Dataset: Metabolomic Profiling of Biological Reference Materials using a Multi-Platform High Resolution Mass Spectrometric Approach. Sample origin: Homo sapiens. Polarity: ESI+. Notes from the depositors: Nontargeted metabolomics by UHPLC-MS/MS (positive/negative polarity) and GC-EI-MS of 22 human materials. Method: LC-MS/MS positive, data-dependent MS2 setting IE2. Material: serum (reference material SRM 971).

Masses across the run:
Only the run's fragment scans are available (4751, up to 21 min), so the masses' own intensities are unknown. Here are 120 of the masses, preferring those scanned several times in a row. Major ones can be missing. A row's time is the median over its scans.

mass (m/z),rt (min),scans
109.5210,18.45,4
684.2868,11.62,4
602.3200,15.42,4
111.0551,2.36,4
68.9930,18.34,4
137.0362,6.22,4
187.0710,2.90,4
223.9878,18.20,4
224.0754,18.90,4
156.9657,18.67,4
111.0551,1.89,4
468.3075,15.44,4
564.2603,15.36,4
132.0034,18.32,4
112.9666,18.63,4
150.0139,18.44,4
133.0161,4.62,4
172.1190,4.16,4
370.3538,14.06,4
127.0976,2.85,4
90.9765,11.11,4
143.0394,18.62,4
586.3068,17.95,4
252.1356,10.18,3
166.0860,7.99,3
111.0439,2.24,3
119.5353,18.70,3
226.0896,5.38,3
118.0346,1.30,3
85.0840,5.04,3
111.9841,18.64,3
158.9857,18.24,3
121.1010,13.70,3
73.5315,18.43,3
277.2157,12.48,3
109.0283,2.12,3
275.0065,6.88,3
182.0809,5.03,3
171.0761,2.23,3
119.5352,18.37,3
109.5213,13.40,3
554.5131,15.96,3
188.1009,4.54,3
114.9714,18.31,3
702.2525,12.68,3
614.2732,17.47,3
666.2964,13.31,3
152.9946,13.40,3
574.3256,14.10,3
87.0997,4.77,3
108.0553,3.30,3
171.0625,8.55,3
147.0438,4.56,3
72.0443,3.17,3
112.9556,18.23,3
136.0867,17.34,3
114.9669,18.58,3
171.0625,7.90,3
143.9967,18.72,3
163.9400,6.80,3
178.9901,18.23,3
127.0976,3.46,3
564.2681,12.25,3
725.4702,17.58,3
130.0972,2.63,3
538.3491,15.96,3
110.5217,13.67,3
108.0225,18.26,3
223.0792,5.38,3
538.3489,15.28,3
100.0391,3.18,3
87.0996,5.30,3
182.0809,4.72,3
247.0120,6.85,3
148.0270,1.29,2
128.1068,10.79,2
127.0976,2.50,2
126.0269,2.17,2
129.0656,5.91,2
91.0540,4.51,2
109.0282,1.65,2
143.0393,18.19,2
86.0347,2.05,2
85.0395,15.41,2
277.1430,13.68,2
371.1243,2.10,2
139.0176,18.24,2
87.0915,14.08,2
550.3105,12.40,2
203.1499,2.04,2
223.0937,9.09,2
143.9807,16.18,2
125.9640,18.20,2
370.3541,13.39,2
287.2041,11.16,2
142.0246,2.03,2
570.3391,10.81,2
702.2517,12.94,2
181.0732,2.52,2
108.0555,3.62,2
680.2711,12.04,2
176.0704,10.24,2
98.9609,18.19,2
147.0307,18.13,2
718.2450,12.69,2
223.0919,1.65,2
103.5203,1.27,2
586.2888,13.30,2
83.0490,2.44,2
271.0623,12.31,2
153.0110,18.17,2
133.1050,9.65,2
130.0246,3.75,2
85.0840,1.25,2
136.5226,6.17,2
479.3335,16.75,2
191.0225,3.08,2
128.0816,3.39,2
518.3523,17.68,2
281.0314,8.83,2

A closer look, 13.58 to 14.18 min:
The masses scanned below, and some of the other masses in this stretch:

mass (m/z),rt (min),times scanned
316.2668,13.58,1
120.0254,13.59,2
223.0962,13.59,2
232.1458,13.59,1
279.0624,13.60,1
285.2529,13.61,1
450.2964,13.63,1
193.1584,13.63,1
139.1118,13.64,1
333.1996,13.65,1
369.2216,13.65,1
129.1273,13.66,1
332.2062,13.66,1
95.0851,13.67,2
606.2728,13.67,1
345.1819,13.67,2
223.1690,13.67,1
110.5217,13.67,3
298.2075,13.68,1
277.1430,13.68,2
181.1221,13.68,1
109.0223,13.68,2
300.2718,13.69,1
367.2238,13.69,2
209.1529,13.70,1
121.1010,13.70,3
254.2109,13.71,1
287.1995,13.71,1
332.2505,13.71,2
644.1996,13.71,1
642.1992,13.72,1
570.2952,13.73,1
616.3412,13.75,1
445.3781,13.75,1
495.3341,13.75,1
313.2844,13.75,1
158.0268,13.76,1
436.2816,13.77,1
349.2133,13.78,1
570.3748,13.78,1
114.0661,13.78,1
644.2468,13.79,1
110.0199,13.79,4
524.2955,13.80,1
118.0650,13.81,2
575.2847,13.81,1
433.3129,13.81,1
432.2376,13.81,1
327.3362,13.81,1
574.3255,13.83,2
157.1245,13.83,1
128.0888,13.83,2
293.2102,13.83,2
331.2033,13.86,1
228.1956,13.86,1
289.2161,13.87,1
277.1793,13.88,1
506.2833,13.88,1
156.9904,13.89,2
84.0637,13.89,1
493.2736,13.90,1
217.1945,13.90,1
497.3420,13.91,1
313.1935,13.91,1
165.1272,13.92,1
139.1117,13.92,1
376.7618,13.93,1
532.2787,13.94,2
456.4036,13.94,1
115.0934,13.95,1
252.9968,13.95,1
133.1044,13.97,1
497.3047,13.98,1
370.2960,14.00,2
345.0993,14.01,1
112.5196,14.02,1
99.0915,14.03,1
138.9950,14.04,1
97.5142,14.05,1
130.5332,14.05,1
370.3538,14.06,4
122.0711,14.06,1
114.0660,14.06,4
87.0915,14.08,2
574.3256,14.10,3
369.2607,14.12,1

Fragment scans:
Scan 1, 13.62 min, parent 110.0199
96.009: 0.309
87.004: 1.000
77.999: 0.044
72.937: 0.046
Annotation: Reads as inorganic or metal-containing ion.

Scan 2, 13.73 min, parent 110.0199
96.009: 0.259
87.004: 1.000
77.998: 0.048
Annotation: Reads as inorganic or metal-containing ion.

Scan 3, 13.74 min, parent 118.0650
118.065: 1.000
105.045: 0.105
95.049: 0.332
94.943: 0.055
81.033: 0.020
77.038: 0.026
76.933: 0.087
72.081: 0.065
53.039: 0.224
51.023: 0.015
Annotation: Fragment formulas: 77.038 C6H5+, 53.039 C4H5+. The ion is C8H8N+.

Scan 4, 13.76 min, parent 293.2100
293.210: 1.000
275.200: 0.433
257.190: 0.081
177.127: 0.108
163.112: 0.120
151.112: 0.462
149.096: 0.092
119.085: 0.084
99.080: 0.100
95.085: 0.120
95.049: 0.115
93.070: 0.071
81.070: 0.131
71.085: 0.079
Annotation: Fragments: 275.200 C18H27O2+, 151.112 C10H15O+. The ion is C18H29O3+.

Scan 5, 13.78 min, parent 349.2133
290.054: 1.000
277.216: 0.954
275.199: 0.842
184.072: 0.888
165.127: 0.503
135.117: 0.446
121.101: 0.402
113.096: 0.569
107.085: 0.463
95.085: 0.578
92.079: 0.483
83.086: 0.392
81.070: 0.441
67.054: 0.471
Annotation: By mass alone: 165.127 C11H17O+, 113.096 C7H13O+, 107.085 C8H11+, 95.085 C7H11+, 67.054 C5H7+. Formula: undetermined. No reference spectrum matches.

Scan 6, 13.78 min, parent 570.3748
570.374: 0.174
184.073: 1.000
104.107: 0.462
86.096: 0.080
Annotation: Ranked ion formulas (unconfirmed): C27H57NO9P+ 0.74; C29H57KNO7+ 0.10. If right, neutral C27H56NO9P, [M+H]+. If C27H57NO9P+: fragments: 184.073 C5H15NO4P+, 104.107 C5H14NO+, 86.096 C5H12N+. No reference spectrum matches.

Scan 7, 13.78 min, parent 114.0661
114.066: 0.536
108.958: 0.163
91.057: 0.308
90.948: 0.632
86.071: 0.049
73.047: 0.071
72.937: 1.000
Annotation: Best ion formula, uncertain: C4H8N3O+. The call may need more than this one scan. Much of the strong signal is not assigned to this ion.

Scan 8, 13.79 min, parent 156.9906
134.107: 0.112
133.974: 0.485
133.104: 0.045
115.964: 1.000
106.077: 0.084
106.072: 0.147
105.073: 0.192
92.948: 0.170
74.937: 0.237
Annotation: Reads as inorganic or metal-containing ion. This scan alone may not settle the call.

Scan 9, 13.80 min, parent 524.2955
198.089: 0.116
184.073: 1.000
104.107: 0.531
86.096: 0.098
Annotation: Fragments: 198.089 C6H17NO4P+, 184.073 C5H15NO4P+, 104.107 C5H14NO+. Tentatively the lipid LPC 16:2;O2 (C24H46NO9P, [M+H]+).

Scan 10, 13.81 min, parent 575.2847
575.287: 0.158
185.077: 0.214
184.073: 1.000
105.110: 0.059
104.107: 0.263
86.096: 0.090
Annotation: By mass alone: 104.107 C5H14NO+, 86.096 C5H12N+. Commonly read as 104.107 (choline), though other structures fit. Formula: undetermined. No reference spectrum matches.

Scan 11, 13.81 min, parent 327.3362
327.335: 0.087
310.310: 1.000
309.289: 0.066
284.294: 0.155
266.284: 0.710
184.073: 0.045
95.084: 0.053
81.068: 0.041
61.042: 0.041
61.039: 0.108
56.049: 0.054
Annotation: Mass differences fit NH3 to 310.310. Best ion formula, uncertain: C20H43N2O+. Another ion of the same compound would help confirm this.

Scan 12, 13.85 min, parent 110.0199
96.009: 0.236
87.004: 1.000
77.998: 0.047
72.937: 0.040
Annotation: Reads as inorganic or metal-containing ion.

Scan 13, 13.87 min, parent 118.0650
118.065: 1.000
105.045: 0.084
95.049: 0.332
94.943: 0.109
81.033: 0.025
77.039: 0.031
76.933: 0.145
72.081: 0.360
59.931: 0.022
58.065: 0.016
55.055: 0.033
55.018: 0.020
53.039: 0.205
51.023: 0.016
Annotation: Assigned ions: 77.039 C6H5+, 53.039 C4H5+. The ion is C8H8N+.

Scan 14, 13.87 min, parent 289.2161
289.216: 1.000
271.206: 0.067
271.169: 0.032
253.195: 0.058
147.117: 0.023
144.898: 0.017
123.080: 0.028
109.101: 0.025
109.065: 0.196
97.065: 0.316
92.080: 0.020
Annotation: Mass differences fit H2O to 271.206, 2 H2O to 253.195. Assigned ions: 109.065 C7H9O+, 97.065 C6H9O+. [M+H]+ of C19H28O2; best candidate, uncertain: Testosterone, CC12CCC(=O)C=C1CCC1C2CCC2(C)C(O)CCC12. Likely class: Steroids and steroid derivatives.
Chance of each structure for C19H28O2 [M+H]+:
Testosterone, CC12CCC(=O)C=C1CCC1C2CCC2(C)C(O)CCC12, p=0.62
CC1CC2C(CCC3=CC(=O)CCC32C)C2CCC(O)C12, p=0.04
none of these, p=0.34

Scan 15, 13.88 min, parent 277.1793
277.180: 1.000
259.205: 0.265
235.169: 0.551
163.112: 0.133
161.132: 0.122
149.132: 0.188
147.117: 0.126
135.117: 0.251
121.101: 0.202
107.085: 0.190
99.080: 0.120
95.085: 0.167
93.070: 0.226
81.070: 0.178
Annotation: Assigned product ions: 235.169 C15H23O2+, 135.117 C10H15+, 93.070 C7H9+. The ion is C17H25O3+.

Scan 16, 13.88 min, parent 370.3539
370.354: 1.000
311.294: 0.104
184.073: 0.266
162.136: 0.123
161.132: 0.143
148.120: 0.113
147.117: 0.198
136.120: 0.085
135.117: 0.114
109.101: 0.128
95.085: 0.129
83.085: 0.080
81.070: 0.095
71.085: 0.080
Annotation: By mass alone: 161.132 C12H17+, 147.117 C11H15+, 135.117 C10H15+, 109.101 C8H13+, 95.085 C7H11+. Formula: undetermined. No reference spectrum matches.

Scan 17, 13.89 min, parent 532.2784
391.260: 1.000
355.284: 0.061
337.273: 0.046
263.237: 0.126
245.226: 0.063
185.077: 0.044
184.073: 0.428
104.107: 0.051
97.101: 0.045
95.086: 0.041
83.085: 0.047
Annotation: Mass differences fit C2H8NO4P to 391.260. By mass alone: 104.107 C5H14NO+. Formula: undetermined. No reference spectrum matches.

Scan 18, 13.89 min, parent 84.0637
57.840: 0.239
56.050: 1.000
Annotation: Likely formula C4H6N2 ([M+H]+, ion C4H7N2+). Likely class: Azoles. What was isolated is the M+1 isotope of that ion.

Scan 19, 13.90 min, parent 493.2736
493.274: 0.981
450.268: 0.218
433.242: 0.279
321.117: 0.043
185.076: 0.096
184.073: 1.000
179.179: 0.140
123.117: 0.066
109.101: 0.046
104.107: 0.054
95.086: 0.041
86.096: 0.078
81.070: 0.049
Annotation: Mass differences fit HNCO to 450.268. By mass alone: 123.117 C9H15+, 104.107 C5H14NO+, 86.096 C5H12N+. Formula: undetermined. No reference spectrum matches.

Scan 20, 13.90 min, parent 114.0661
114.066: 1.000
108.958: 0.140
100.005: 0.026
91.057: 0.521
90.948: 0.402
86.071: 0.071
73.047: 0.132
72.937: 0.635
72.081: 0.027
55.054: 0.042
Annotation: Mass differences fit CO to 86.071. Best ion formula, uncertain: C4H8N3O+. The call may need more than this one scan. Much of the strong signal is not assigned to this ion.

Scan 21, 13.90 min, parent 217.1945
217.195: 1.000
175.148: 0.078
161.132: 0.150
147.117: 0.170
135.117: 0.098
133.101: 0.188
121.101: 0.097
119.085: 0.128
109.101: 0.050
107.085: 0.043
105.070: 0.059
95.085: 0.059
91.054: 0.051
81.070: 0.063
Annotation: The ion is C16H25+.

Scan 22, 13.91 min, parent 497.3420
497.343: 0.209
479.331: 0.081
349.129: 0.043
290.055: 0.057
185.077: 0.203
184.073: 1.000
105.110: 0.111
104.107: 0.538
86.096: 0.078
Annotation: The ion is C24H51NO7P+. Likely class: Glycerophospholipids. What was isolated is the M+1 isotope of that ion.

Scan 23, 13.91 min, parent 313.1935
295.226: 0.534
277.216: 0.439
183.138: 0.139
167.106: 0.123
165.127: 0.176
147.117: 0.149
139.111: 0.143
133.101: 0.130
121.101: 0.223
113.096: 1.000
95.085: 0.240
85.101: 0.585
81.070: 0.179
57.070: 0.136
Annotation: By mass alone: 121.101 C9H13+, 113.096 C7H13O+, 95.085 C7H11+, 85.101 C6H13+, 81.070 C6H9+. Formula: undetermined. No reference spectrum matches.

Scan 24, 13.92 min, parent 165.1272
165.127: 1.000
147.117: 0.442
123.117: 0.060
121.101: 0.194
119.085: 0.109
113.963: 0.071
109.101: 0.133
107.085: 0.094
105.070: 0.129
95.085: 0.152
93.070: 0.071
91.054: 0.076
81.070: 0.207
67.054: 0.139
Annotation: The ion is C11H17O+. Likely class: Organooxygen compounds.

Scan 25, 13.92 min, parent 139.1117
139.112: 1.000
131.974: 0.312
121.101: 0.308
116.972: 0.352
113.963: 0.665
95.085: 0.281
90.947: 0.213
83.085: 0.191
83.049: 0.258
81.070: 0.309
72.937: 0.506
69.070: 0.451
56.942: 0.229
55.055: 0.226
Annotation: Mass differences fit H2O to 121.101, C4H8 to 83.049. Assigned ions: 121.101 C9H13+, 95.085 C7H11+, 83.049 C5H7O+, 81.070 C6H9+, 69.070 C5H9+, 55.055 C4H7+. Best ion formula, uncertain: C9H15O+.

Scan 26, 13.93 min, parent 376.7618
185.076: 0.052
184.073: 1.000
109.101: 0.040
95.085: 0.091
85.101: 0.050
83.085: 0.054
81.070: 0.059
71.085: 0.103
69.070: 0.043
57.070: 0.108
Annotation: By mass alone: 95.085 C7H11+, 83.085 C6H11+, 81.070 C6H9+, 71.085 C5H11+, 57.070 C4H9+. Formula: undetermined. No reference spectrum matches.

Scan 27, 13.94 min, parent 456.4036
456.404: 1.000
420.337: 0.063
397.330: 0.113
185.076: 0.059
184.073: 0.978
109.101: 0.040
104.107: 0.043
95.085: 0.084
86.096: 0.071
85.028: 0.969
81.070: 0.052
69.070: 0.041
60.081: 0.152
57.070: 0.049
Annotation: Assigned ions: 397.330 C24H45O4+, 85.028 C4H5O2+, 60.081 C3H10N+. Fragments are those of a acylcarnitine. Mass fits CAR 20:0, C27H53NO4, as [M+H]+.

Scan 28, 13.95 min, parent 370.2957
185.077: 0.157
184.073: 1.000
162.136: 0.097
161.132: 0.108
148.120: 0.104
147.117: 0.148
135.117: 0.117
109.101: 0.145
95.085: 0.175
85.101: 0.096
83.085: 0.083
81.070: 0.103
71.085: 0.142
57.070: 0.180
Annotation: By mass alone: 147.117 C11H15+, 109.101 C8H13+, 95.085 C7H11+, 71.085 C5H11+, 57.070 C4H9+. Formula: undetermined. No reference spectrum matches.

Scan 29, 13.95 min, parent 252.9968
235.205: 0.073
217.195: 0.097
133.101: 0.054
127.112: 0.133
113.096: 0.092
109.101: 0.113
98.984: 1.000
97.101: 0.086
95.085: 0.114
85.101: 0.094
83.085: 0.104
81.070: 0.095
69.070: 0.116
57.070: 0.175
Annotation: Formula: undetermined. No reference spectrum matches.

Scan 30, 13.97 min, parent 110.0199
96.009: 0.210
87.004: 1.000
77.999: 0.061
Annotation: Reads as inorganic or metal-containing ion.

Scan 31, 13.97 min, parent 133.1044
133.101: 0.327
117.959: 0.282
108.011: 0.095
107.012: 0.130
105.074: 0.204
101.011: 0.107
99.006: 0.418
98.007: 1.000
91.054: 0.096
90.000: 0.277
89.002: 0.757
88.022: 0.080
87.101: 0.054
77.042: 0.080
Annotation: Mass differences fit C2H4 to 105.074. Best ion formula, uncertain: C7H17S+. The call may need more than this one scan. Much of the strong signal is not assigned to this ion.

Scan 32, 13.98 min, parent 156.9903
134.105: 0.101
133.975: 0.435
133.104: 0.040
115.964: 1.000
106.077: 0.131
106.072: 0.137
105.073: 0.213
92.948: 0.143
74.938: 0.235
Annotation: Reads as inorganic or metal-containing ion. This scan alone may not settle the call.

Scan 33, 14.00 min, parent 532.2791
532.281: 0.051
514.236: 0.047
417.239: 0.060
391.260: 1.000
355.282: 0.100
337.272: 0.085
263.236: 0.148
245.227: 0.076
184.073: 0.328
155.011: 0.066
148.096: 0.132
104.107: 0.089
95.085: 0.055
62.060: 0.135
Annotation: Mass differences fit C2H8NO4P to 391.260. By mass alone: 148.096 C6H14NO3+, 104.107 C5H14NO+, 95.085 C7H11+, 62.060 C2H8NO+. Formula: undetermined. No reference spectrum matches.

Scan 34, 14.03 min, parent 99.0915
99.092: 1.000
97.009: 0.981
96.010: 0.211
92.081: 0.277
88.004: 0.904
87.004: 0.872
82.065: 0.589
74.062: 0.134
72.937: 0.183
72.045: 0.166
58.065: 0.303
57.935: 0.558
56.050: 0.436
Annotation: Mass differences fit NH3 to 82.065. The ion is C5H11N2+. This scan alone may not settle the call.

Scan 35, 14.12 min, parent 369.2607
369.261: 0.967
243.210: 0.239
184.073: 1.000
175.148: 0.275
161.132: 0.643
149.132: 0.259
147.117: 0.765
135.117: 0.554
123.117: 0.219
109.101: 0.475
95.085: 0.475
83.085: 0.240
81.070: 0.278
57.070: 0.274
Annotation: By mass alone: 161.132 C12H17+, 147.117 C11H15+, 135.117 C10H15+, 109.101 C8H13+, 95.085 C7H11+. Formula: undetermined. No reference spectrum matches.

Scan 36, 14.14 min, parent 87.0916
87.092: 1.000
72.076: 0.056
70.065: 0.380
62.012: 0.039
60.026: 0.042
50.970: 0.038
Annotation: Likely formula C4H10N2 ([M+H]+, ion C4H11N2+).
Chance of each structure for C4H10N2 [M+H]+:
2-methylcyclopropane-1,1-diamine, CC1CC1(N)N, p=0.13
but-3-ene-2,2-diamine, C=CC(C)(N)N, p=0.06
1-Aminopyrrolidine, NN1CCCC1, p=0.05
none of these, p=0.76

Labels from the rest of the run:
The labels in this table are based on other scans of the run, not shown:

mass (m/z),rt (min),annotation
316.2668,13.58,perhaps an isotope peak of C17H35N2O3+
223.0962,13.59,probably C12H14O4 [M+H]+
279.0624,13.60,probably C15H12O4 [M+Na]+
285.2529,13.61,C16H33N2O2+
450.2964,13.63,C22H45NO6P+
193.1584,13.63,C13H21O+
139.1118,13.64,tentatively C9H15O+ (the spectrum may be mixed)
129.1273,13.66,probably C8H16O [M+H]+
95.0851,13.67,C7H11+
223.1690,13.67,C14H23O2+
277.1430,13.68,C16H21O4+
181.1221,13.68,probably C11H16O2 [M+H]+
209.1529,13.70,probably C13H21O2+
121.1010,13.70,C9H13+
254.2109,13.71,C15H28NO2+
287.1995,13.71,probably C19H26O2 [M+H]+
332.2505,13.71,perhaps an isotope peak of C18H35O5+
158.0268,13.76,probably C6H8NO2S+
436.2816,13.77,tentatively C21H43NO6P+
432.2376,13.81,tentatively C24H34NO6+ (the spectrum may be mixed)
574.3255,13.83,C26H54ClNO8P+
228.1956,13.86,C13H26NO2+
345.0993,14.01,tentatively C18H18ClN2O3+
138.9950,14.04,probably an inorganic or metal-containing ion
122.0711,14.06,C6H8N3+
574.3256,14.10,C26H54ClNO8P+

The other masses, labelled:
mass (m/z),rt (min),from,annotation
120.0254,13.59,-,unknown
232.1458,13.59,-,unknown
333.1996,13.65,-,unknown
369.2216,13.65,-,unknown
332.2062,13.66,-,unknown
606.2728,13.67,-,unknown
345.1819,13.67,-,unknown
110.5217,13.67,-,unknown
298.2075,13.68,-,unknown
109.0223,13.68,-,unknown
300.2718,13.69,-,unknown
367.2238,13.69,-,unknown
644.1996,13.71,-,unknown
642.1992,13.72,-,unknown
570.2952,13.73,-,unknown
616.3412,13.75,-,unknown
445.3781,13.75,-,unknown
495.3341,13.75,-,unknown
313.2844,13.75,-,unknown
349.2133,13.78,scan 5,unknown
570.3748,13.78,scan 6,unknown
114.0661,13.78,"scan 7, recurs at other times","tentatively C4H8N3O+ (the spectrum may be mixed) (perhaps background, or a peak's tail)"
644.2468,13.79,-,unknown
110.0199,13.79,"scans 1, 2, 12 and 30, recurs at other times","probably an inorganic or metal-containing ion (perhaps background, or a peak's tail)"
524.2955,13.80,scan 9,"tentatively LPC 16:2;O2, C24H46NO9P [M+H]+"
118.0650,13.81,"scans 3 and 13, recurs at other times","probably C8H8N+ (perhaps background, or a peak's tail)"
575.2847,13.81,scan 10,unknown
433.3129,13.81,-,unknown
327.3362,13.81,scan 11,tentatively C20H43N2O+
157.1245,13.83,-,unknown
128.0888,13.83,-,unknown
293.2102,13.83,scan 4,C18H29O3+
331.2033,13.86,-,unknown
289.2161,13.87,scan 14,"tentatively Testosterone, C19H28O2 [M+H]+"
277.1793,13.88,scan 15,C17H25O3+
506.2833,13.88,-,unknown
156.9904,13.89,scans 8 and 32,probably an inorganic or metal-containing ion
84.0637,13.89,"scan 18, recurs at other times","perhaps an isotope peak of C4H7N2+ (perhaps background, or a peak's tail)"
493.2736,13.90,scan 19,unknown
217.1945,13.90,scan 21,C16H25+
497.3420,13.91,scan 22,perhaps an isotope peak of C24H51NO7P+
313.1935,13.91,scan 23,unknown
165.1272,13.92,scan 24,C11H17O+
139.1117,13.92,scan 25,tentatively C9H15O+
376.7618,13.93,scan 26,unknown
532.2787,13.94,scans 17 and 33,unknown
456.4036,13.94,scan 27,"CAR 20:0, C27H53NO4 [M+H]+"
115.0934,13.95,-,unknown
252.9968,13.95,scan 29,unknown
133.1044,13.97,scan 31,tentatively C7H17S+ (the spectrum may be mixed)
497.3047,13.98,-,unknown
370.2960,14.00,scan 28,unknown
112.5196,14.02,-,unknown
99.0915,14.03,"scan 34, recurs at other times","probably C5H11N2+ (perhaps background, or a peak's tail)"
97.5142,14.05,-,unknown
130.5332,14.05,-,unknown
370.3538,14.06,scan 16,unknown
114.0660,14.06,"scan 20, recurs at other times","tentatively C4H8N3O+ (the spectrum may be mixed) (perhaps background, or a peak's tail)"
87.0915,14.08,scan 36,probably C4H10N2 [M+H]+
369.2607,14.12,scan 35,unknown